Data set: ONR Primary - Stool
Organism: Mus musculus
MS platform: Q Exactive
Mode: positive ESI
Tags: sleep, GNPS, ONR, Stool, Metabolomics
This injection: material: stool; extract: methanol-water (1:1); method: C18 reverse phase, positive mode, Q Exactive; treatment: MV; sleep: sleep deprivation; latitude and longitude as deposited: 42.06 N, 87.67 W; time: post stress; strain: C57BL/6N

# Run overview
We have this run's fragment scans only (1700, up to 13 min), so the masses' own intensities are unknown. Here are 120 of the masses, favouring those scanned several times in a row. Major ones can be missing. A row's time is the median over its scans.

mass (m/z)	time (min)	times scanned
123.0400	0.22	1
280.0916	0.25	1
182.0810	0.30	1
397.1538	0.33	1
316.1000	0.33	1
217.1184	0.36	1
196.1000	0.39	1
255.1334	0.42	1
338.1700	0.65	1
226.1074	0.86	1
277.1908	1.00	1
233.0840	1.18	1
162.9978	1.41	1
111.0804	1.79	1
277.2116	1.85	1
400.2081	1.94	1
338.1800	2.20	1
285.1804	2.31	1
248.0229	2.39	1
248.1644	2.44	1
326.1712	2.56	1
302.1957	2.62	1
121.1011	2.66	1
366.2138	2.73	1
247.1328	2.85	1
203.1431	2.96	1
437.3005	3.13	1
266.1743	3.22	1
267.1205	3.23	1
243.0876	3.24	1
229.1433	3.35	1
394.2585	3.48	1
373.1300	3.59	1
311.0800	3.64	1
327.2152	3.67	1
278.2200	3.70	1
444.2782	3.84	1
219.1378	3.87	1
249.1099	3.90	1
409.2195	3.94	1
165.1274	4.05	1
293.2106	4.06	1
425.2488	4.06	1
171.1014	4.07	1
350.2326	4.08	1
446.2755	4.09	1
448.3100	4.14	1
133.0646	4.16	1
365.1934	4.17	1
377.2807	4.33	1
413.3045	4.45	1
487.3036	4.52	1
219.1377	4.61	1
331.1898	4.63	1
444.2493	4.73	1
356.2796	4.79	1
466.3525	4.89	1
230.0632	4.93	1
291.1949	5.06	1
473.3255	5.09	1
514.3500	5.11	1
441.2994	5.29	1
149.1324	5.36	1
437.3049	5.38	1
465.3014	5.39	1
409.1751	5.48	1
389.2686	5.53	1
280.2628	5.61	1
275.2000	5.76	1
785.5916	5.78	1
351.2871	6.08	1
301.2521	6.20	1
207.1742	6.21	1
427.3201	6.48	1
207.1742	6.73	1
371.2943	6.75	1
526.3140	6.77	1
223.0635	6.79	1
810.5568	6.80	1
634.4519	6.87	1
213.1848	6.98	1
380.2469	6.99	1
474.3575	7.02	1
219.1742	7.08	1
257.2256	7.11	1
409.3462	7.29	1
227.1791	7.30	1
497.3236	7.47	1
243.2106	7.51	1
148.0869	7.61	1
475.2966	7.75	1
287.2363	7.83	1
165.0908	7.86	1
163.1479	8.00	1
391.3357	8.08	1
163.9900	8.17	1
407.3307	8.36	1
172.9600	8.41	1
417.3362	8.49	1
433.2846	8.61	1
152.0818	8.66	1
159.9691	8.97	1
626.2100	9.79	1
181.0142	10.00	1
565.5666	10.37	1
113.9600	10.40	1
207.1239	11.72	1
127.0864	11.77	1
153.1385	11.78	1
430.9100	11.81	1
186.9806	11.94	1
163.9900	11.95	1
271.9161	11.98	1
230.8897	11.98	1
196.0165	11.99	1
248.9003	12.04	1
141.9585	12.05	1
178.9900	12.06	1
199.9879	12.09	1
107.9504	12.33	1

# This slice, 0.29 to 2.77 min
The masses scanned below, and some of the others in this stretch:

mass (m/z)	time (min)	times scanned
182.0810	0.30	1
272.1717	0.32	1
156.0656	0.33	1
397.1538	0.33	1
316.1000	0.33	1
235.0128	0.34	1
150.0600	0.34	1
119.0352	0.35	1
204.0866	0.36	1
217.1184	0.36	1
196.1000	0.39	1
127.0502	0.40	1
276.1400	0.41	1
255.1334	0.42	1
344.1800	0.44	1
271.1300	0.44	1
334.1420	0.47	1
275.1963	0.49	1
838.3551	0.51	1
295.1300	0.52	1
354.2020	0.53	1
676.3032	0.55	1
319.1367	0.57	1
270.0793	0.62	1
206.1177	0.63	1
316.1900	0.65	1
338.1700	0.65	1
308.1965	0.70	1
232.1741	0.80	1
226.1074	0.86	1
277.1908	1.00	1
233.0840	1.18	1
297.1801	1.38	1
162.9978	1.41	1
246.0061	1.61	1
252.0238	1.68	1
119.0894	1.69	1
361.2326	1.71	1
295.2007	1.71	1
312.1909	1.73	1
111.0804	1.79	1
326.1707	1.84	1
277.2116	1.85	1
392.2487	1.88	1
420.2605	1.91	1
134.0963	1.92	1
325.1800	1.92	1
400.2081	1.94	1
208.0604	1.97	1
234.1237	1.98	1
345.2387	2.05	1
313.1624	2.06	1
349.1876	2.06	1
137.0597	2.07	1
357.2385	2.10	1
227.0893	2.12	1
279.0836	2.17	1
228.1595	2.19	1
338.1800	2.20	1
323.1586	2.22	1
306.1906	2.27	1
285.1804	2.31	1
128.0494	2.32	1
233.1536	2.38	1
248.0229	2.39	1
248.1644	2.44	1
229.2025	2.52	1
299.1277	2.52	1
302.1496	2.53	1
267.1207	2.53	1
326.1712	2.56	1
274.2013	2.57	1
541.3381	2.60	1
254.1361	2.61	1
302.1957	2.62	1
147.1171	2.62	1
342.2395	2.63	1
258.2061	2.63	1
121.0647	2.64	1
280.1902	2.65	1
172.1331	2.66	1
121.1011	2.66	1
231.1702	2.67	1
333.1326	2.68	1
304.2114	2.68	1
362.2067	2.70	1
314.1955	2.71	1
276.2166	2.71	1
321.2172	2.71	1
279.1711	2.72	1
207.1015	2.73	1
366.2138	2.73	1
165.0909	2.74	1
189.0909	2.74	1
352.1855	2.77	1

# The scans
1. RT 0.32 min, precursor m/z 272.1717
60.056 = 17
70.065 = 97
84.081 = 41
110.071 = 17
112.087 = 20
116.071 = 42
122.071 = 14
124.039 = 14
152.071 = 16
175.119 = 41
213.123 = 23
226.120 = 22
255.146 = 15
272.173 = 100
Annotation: C11H22N5O3+; most likely C11H21N5O3 as [M+H]+. No structure assigned. Class: Carboxylic acids and derivatives.
Peaks:
272.173 = precursor
255.146 = C11H19N4O3+
226.120 = C10H16N3O3+
213.123 = C10H17N2O3+
175.119 = C6H15N4O2+
152.071 = C8H10NO2+
124.039 = C6H6NO2+
122.071 = C6H8N3+
116.071 = C5H10NO2+
112.087 = C5H10N3+
110.071 = C5H8N3+
84.081 = C5H10N+
70.065 = C4H8N+
Chance of each structure for C11H21N5O3 [M+H]+:
NC(N)=NCCCC(N)C(=O)N1CCCC1C(=O)O 0.10
Prolylarginine, N=C(N)NCCCC(NC(=O)C1CCCN1)C(=O)O 0.04
something else 0.86

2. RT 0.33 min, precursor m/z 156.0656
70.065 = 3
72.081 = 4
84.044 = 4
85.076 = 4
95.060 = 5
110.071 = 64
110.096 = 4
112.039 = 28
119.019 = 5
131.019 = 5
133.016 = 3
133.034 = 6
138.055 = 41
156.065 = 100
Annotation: Composition C7H10NO3+; not identified further. This scan alone may not settle the call.
Peaks:
156.065 = precursor
138.055 = C7H8NO2+
112.039 = C5H6NO2+
84.044 = C4H6NO+
72.081 = C4H10N+
70.065 = C4H8N+

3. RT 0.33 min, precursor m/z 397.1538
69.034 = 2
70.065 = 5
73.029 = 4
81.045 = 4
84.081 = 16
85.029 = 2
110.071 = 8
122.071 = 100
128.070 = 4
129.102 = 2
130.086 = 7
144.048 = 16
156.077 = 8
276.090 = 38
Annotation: By mass alone: 156.077 C6H10N3O2+, 122.071 C6H8N3+, 110.071 C5H8N3+, 84.081 C5H10N+. Formula candidates: C17H25N4O5S+ 0.26. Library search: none.

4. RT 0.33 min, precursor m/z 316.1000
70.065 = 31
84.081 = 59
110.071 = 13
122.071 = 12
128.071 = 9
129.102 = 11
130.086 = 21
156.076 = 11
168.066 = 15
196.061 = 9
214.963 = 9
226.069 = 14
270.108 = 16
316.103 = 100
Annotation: By mass alone: 156.076 C6H10N3O2+, 130.086 C6H12NO2+, 129.102 C6H13N2O+, 128.071 C6H10NO2+, 122.071 C6H8N3+, 110.071 C5H8N3+, 84.081 C5H10N+, 70.065 C4H8N+. No formula scored well. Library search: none.

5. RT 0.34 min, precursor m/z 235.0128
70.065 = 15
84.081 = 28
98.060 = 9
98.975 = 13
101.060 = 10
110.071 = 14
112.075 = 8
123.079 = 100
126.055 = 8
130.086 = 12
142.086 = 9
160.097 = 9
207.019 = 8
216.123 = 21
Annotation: By mass alone: 98.060 C5H8NO+, 70.065 C4H8N+. No formula scored well. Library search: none.

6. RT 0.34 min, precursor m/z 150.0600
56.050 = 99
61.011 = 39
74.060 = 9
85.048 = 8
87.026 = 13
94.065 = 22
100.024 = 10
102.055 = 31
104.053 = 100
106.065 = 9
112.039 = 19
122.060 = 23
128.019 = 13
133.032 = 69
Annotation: By mass alone: 102.055 C4H8NO2+, 74.060 C3H8NO+, 56.050 C3H6N+. No formula scored well. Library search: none.

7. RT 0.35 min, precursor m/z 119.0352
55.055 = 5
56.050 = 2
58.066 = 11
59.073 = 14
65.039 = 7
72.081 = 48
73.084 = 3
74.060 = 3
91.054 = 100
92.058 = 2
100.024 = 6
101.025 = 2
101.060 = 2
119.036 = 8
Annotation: Composition C5H3N4+; not identified further. Another ion of the same compound would help confirm this.

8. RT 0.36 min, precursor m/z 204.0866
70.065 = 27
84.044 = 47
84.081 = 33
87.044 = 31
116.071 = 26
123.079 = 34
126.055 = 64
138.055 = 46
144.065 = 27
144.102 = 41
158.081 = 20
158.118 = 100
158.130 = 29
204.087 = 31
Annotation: Composition C8H14NO5+; not identified further.
Peaks:
204.087 = precursor
158.081 = C7H12NO3+
144.065 = C6H10NO3+
138.055 = C7H8NO2+
126.055 = C6H8NO2+
116.071 = C5H10NO2+
87.044 = C4H7O2+
84.081 = C5H10N+
84.044 = C4H6NO+
70.065 = C4H8N+

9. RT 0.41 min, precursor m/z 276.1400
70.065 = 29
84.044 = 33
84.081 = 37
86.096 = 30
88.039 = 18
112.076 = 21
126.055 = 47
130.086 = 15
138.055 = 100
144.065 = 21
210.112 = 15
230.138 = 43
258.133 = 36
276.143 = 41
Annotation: By mass alone: 112.076 C6H10NO+, 86.096 C5H12N+, 84.081 C5H10N+, 84.044 C4H6NO+, 70.065 C4H8N+. No formula scored well. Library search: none.

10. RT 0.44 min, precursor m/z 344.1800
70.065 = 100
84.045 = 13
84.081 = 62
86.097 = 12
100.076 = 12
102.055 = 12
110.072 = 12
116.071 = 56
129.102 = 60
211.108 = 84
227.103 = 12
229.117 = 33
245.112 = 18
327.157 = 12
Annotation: Formula candidates: C15H26N3O6+ 0.87. If right, neutral C15H25N3O6, [M+H]+. Assuming C15H26N3O6+: assigned ions: 245.112 C10H17N2O5+, 229.117 C10H17N2O4+, 227.103 C10H15N2O4+, 211.108 C10H15N2O3+, 129.102 C6H13N2O+, 116.071 C5H10NO2+, 110.072 C5H8N3+, 102.055 C4H8NO2+, 100.076 C5H10NO+, 86.097 C5H12N+, 84.081 C5H10N+, 84.045 C4H6NO+, 70.065 C4H8N+. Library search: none.

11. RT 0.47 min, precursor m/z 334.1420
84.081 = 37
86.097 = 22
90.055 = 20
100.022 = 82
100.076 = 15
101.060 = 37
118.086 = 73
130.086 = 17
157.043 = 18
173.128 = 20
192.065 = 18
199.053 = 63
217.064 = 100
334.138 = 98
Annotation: By mass alone: 130.086 C6H12NO2+, 118.086 C5H12NO2+, 101.060 C5H9O2+, 100.076 C5H10NO+, 90.055 C3H8NO2+, 86.097 C5H12N+, 84.081 C5H10N+. Formula candidates: C13H24N3O5S+ 0.43. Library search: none.

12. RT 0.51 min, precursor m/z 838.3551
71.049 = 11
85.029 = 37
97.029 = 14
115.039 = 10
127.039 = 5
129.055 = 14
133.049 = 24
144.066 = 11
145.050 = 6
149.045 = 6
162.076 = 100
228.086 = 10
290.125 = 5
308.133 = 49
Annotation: By mass alone: 144.066 C6H10NO3+, 129.055 C6H9O3+, 127.039 C6H7O3+, 115.039 C5H7O3+, 97.029 C5H5O2+, 85.029 C4H5O2+, 71.049 C4H7O+. No formula scored well. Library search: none.

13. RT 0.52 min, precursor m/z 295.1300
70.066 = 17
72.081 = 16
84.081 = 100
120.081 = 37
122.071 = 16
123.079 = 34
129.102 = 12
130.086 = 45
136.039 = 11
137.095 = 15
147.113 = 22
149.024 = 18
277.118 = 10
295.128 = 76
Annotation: C14H19N2O5+; most likely C14H18N2O5 as [M+H]+. No structure assigned.
Peaks:
295.128 = precursor
277.118 = C14H17N2O4+
149.024 = C8H5O3+
147.113 = C6H15N2O2+
136.039 = C7H6NO2+
130.086 = C6H12NO2+
129.102 = C6H13N2O+
120.081 = C8H10N+
84.081 = C5H10N+
72.081 = C4H10N+
70.066 = C4H8N+

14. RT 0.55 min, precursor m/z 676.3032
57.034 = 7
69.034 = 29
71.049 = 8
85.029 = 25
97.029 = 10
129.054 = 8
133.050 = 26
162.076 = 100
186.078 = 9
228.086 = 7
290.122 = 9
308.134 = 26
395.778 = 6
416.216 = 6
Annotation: By mass alone: 97.029 C5H5O2+, 85.029 C4H5O2+, 71.049 C4H7O+, 69.034 C4H5O+, 57.034 C3H5O+. No formula scored well. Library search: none.

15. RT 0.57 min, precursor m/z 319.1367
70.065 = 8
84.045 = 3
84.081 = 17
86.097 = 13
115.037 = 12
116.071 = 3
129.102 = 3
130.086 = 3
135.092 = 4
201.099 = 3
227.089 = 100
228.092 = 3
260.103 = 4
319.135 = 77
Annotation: By mass alone: 86.097 C5H12N+, 84.081 C5H10N+, 70.065 C4H8N+. No formula scored well. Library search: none.

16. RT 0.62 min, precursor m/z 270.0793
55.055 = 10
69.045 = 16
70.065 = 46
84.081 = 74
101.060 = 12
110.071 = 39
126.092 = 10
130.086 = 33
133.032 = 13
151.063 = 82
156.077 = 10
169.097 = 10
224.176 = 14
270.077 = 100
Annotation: Formula candidates: C12H16NO4S+ 0.57. If right, neutral C12H15NO4S, [M+H]+. Assuming C12H16NO4S+: assigned product ions: 133.032 C5H9O2S+, 130.086 C6H12NO2+, 126.092 C7H12NO+, 101.060 C5H9O2+, 84.081 C5H10N+, 70.065 C4H8N+, 55.055 C4H7+. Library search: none.

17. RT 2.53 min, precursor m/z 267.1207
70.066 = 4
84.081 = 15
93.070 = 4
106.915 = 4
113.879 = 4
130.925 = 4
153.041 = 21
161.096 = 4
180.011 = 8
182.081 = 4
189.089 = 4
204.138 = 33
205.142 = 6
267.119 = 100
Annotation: By mass alone: 93.070 C7H9+, 84.081 C5H10N+, 70.066 C4H8N+. No formula scored well. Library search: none.

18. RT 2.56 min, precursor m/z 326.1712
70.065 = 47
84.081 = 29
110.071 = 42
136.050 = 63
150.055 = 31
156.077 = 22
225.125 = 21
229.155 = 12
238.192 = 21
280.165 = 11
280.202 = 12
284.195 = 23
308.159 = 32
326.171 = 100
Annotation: C15H24N3O5+; most likely C15H23N3O5 as [M+H]+. No structure assigned.
Peaks:
326.171 = precursor
280.165 = C14H22N3O3+
238.192 = C13H24N3O+
229.155 = C11H21N2O3+
156.077 = C6H10N3O2+
150.055 = C8H8NO2+
136.050 = C6H6N3O+
110.071 = C5H8N3+
84.081 = C5H10N+
70.065 = C4H8N+
Chance of each structure for C15H23N3O5 [M+H]+:
O=C(O)CCCCCCCC(=O)NC(Cc1cnc[nH]1)C(=O)O (in silico) 0.17
something else 0.83

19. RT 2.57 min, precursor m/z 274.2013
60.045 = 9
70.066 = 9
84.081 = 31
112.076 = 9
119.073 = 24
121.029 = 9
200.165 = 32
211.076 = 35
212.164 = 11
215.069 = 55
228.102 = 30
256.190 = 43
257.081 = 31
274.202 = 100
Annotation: Composition C14H28NO4+; not identified further. This scan alone may not settle the call.
Peaks:
274.202 = precursor
256.190 = C14H26NO3+
212.164 = C12H22NO2+
200.165 = C11H22NO2+
121.029 = C7H5O2+
119.073 = C8H9N+•
112.076 = C6H10NO+
84.081 = C5H10N+
70.066 = C4H8N+
60.045 = C2H6NO+

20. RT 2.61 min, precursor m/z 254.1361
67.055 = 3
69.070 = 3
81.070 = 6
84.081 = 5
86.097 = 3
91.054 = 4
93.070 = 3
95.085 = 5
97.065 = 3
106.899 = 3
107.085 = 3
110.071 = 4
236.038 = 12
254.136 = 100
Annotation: C11H21NNaO4+; most likely C11H21NO4 as [M+Na]+. No structure assigned. Another ion of the same compound would help confirm this.
Peaks:
254.136 = precursor
107.085 = C8H11+
97.065 = C6H9O+
95.085 = C7H11+
93.070 = C7H9+
91.054 = C7H7+
86.097 = C5H12N+
84.081 = C5H10N+
81.070 = C6H9+
69.070 = C5H9+
67.055 = C5H7+

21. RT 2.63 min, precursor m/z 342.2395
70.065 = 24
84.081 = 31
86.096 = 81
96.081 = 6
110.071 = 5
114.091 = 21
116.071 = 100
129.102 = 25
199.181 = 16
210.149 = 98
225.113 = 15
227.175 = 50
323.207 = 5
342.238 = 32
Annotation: C17H32N3O4+; most likely C17H31N3O4 as [M+H]+. No structure assigned.
Peaks:
342.238 = precursor
227.175 = C12H23N2O2+
225.113 = C12H17O4+
210.149 = C12H20NO2+
199.181 = C11H23N2O+
129.102 = C6H13N2O+
116.071 = C5H10NO2+
114.091 = C6H12NO+
110.071 = C5H8N3+
96.081 = C6H10N+
86.096 = C5H12N+
84.081 = C5H10N+
70.065 = C4H8N+

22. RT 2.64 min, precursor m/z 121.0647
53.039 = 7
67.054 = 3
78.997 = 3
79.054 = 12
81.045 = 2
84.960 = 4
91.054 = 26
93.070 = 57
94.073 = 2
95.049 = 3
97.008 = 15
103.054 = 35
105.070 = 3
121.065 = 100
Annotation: Composition C8H9O+; not identified further.
Peaks:
121.065 = precursor
103.054 = C8H7+
95.049 = C6H7O+
93.070 = C7H9+
91.054 = C7H7+
79.054 = C6H7+
67.054 = C5H7+
53.039 = C4H5+

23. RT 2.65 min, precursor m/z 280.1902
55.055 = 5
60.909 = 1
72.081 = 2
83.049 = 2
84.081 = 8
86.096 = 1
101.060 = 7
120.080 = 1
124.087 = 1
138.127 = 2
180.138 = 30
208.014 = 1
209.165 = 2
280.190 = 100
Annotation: Composition C16H26NO3+; not identified further.
Peaks:
280.190 = precursor
180.138 = C11H18NO+
138.127 = C9H16N+
120.080 = C8H10N+
101.060 = C5H9O2+
86.096 = C5H12N+
84.081 = C5H10N+
83.049 = C5H7O+
72.081 = C4H10N+
55.055 = C4H7+

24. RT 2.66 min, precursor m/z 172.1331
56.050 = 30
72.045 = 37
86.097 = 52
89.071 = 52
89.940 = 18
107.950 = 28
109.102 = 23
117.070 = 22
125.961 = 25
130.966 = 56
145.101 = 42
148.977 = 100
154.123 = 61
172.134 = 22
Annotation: Ion formula probably C9H18NO2+. Much of the strong signal is not assigned to this ion.

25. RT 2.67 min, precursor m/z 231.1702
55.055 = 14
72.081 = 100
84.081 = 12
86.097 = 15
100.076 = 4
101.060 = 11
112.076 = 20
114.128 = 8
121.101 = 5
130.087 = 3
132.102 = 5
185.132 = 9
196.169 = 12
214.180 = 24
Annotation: C11H23N2O3+; most likely C11H22N2O3 as [M+H]+. No structure assigned. Class: Carboxylic acids and derivatives.
Peaks:
132.102 = C6H14NO2+
121.101 = C9H13+
114.128 = C7H16N+
112.076 = C6H10NO+
101.060 = C5H9O2+
100.076 = C5H10NO+
86.097 = C5H12N+
84.081 = C5H10N+
72.081 = C4H10N+
55.055 = C4H7+
Chance of each structure for C11H22N2O3 [M+H]+:
Valylleucine, CC(C)CC(NC(=O)C(N)C(C)C)C(=O)O 0.12
ValylIsoleucine, CCC(C)C(NC(=O)C(N)C(C)C)C(=O)O 0.07
something else 0.81

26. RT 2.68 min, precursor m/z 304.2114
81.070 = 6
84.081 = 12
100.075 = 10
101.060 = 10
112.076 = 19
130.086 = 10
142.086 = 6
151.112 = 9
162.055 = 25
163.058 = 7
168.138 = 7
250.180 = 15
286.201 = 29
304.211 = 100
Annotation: C15H30NO5+; most likely C15H29NO5 as [M+H]+. No structure assigned.
Peaks:
304.211 = precursor
286.201 = C15H28NO4+
250.180 = C15H24NO2+
168.138 = C10H18NO+
151.112 = C10H15O+
142.086 = C7H12NO2+
130.086 = C6H12NO2+
112.076 = C6H10NO+
101.060 = C5H9O2+
100.075 = C5H10NO+
84.081 = C5H10N+
81.070 = C6H9+

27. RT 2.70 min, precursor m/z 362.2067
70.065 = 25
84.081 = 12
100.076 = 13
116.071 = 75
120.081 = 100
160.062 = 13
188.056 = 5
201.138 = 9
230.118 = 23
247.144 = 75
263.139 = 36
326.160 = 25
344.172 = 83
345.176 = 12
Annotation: C19H28N3O4+; most likely C19H27N3O4 as [M+H]+. No structure assigned. Class: Carboxylic acids and derivatives.
Peaks:
344.172 = C19H24N2O4+•
263.139 = C14H19N2O3+
247.144 = C14H19N2O2+
230.118 = C14H16NO2+
201.138 = C13H17N2+
120.081 = C8H10N+
116.071 = C5H10NO2+
100.076 = C5H10NO+
84.081 = C5H10N+
70.065 = C4H8N+

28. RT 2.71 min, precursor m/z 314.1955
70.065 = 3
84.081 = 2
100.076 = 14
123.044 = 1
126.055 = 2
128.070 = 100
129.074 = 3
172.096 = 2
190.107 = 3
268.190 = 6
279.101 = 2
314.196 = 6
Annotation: Composition C16H28NO5+; not identified further.
Peaks:
314.196 = precursor
268.190 = C15H26NO3+
128.070 = C6H10NO2+
100.076 = C5H10NO+

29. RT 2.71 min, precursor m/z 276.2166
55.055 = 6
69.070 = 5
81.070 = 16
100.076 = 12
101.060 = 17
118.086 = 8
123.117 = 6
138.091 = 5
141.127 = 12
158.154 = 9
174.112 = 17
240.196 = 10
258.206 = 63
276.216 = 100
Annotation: C14H30NO4+; most likely C14H29NO4 as [M+H]+. No structure assigned.
Peaks:
276.216 = precursor
258.206 = C14H28NO3+
240.196 = C14H26NO2+
174.112 = C8H16NO3+
158.154 = C9H20NO+
141.127 = C9H17O+
138.091 = C8H12NO+
123.117 = C9H15+
118.086 = C5H12NO2+
101.060 = C5H9O2+
100.076 = C5H10NO+
81.070 = C6H9+
69.070 = C5H9+
55.055 = C4H7+

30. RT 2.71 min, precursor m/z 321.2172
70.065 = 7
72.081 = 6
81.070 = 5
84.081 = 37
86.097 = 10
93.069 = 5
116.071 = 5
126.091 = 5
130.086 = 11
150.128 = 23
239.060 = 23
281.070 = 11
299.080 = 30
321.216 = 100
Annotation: Composition C18H29N2O3+; not identified further. Another ion of the same compound would help confirm this.
Peaks:
321.216 = precursor
150.128 = C10H16N+
130.086 = C6H12NO2+
126.091 = C7H12NO+
116.071 = C5H10NO2+
93.069 = C7H9+
86.097 = C5H12N+
84.081 = C5H10N+
81.070 = C6H9+
72.081 = C4H10N+
70.065 = C4H8N+

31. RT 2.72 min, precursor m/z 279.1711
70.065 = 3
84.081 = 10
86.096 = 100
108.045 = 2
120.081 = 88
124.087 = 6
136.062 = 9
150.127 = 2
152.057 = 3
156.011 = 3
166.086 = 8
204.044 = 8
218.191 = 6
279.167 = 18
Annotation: [M+H]+ of C15H22N2O3. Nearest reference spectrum H-Leu-Phe-OH, CC(C)CC(N)C(=O)NC(Cc1ccccc1)C(=O)O; the fit is partial, so an isomer is as likely. The isomer H-Phe-Leu-OH (CC(C)CC(NC(=O)C(N)Cc1ccccc1)C(=O)O) fits about as well. Compound class: Carboxylic acids and derivatives.
Peaks:
279.167 = precursor
166.086 = C9H12NO2+
120.081 = C8H10N+
86.096 = C5H12N+
84.081 = C5H10N+
70.065 = C4H8N+

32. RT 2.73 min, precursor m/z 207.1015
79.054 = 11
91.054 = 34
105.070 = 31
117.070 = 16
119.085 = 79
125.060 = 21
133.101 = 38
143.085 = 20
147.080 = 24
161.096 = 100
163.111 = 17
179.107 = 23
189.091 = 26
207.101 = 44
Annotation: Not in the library, but it fragments like 2-Methyl-3-methoxy-4-phenylbutyric acid (COC(Cc1ccccc1)C(C)C(=O)O) offset by -2.0157 = -H2. That gives C12H14O3 ([M+H]+). Treat the relationship as a lead only.
Peaks:
207.101 = precursor
189.091 = C12H13O2+
179.107 = C11H15O2+
163.111 = C11H15O+
161.096 = C11H13O+
147.080 = C10H11O+
143.085 = C11H11+
133.101 = C10H13+
119.085 = C9H11+
117.070 = C9H9+
105.070 = C8H9+
91.054 = C7H7+
79.054 = C6H7+

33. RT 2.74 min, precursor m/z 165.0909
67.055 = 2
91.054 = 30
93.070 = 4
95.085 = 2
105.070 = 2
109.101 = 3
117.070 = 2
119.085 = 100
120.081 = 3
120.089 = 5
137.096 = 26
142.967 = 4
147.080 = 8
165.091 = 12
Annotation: Composition C10H13O2+; not identified further.
Peaks:
165.091 = precursor
147.080 = C10H11O+
137.096 = C9H13O+
119.085 = C9H11+
91.054 = C7H7+

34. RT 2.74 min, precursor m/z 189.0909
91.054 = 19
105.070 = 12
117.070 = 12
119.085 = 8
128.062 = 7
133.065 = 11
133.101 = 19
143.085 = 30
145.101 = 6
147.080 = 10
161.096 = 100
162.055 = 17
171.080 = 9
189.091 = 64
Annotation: Elutes with scan 32, and together they fit one molecule, C12H14O3, as [M+H]+ there and [M+H-H2O]+ here. The ion is then C12H13O2+.
Peaks:
189.091 = precursor
171.080 = C12H11O+
161.096 = C11H13O+
147.080 = C10H11O+
145.101 = C11H13+
143.085 = C11H11+
133.101 = C10H13+
133.065 = C9H9O+
119.085 = C9H11+
117.070 = C9H9+
105.070 = C8H9+
91.054 = C7H7+

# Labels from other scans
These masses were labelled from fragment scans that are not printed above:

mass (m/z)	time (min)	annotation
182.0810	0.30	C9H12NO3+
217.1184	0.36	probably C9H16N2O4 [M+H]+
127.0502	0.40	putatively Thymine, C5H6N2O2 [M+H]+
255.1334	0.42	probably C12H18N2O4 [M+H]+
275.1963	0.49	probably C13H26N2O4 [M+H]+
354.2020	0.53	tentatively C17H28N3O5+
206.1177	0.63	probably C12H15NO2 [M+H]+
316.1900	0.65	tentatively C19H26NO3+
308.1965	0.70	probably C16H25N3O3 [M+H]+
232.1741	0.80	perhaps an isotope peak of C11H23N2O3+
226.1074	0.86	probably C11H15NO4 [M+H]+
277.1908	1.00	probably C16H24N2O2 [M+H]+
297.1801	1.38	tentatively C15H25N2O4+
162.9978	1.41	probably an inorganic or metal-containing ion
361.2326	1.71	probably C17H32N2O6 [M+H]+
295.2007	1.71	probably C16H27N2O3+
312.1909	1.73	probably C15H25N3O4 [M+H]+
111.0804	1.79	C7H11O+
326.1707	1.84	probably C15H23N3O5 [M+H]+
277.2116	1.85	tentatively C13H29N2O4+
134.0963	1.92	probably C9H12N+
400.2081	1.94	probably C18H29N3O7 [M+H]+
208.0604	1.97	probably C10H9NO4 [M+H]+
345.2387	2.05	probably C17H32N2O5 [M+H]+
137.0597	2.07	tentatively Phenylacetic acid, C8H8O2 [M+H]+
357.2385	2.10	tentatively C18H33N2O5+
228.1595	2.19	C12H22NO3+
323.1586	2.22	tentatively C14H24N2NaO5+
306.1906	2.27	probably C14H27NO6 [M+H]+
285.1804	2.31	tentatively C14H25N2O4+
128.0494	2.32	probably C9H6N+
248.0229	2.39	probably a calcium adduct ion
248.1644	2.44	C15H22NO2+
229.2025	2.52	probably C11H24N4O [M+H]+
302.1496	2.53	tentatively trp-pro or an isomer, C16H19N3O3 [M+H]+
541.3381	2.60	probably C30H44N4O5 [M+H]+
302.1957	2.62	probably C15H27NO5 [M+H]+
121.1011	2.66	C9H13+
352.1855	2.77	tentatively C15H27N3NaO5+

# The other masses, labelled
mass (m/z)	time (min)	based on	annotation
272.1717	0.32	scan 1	probably C11H21N5O3 [M+H]+
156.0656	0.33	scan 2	probably C7H10NO3+
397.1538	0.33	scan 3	no label
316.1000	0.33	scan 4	no label
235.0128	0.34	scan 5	no label
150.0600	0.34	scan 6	no label
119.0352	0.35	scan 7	probably C5H3N4+
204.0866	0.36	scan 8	C8H14NO5+
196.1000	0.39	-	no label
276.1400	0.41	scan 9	no label
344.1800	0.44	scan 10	no label
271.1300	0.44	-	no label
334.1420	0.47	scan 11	no label
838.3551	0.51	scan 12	no label
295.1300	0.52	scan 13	probably C14H18N2O5 [M+H]+
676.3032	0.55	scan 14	no label
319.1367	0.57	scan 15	no label
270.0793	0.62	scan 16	no label
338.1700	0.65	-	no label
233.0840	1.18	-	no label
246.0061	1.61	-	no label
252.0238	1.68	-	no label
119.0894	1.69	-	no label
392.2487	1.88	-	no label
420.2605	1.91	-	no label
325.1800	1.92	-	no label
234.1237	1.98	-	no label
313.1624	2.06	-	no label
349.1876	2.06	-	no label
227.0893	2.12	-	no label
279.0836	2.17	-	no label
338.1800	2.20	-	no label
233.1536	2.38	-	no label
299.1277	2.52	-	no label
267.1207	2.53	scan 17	no label
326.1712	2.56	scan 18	probably C15H23N3O5 [M+H]+
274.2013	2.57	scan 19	probably C14H28NO4+
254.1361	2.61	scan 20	probably C11H21NO4 [M+Na]+
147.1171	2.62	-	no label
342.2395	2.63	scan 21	probably C17H31N3O4 [M+H]+
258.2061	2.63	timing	probably [M+H-H2O]+ of the molecule that gives 276.2166 (C14H29NO4)
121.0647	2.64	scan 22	C8H9O+
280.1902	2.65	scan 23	C16H26NO3+
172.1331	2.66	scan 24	tentatively C9H18NO2+ (the spectrum may be mixed)
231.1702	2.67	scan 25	probably C11H22N2O3 [M+H]+
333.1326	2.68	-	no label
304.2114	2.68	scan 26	probably C15H29NO5 [M+H]+
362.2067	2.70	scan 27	probably C19H27N3O4 [M+H]+
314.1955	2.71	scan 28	C16H28NO5+
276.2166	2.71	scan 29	probably C14H29NO4 [M+H]+
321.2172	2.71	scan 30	probably C18H29N2O3+
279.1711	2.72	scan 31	tentatively H-Leu-Phe-OH or an isomer, C15H22N2O3 [M+H]+
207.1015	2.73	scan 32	probably C12H14O3 [M+H]+
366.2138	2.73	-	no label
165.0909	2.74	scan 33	C10H13O2+
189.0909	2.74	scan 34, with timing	probably [M+H-H2O]+ of the molecule that gives 207.1015 (C12H14O3)

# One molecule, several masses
- At 2.71 min, 2 masses probably come from one molecule, C14H29NO4: 276.2166 [M+H]+ and 258.2061 [M+H-H2O]+.
- At 2.73 min, 2 masses probably come from one molecule, C12H14O3: 207.1015 [M+H]+ and 189.0909 [M+H-H2O]+.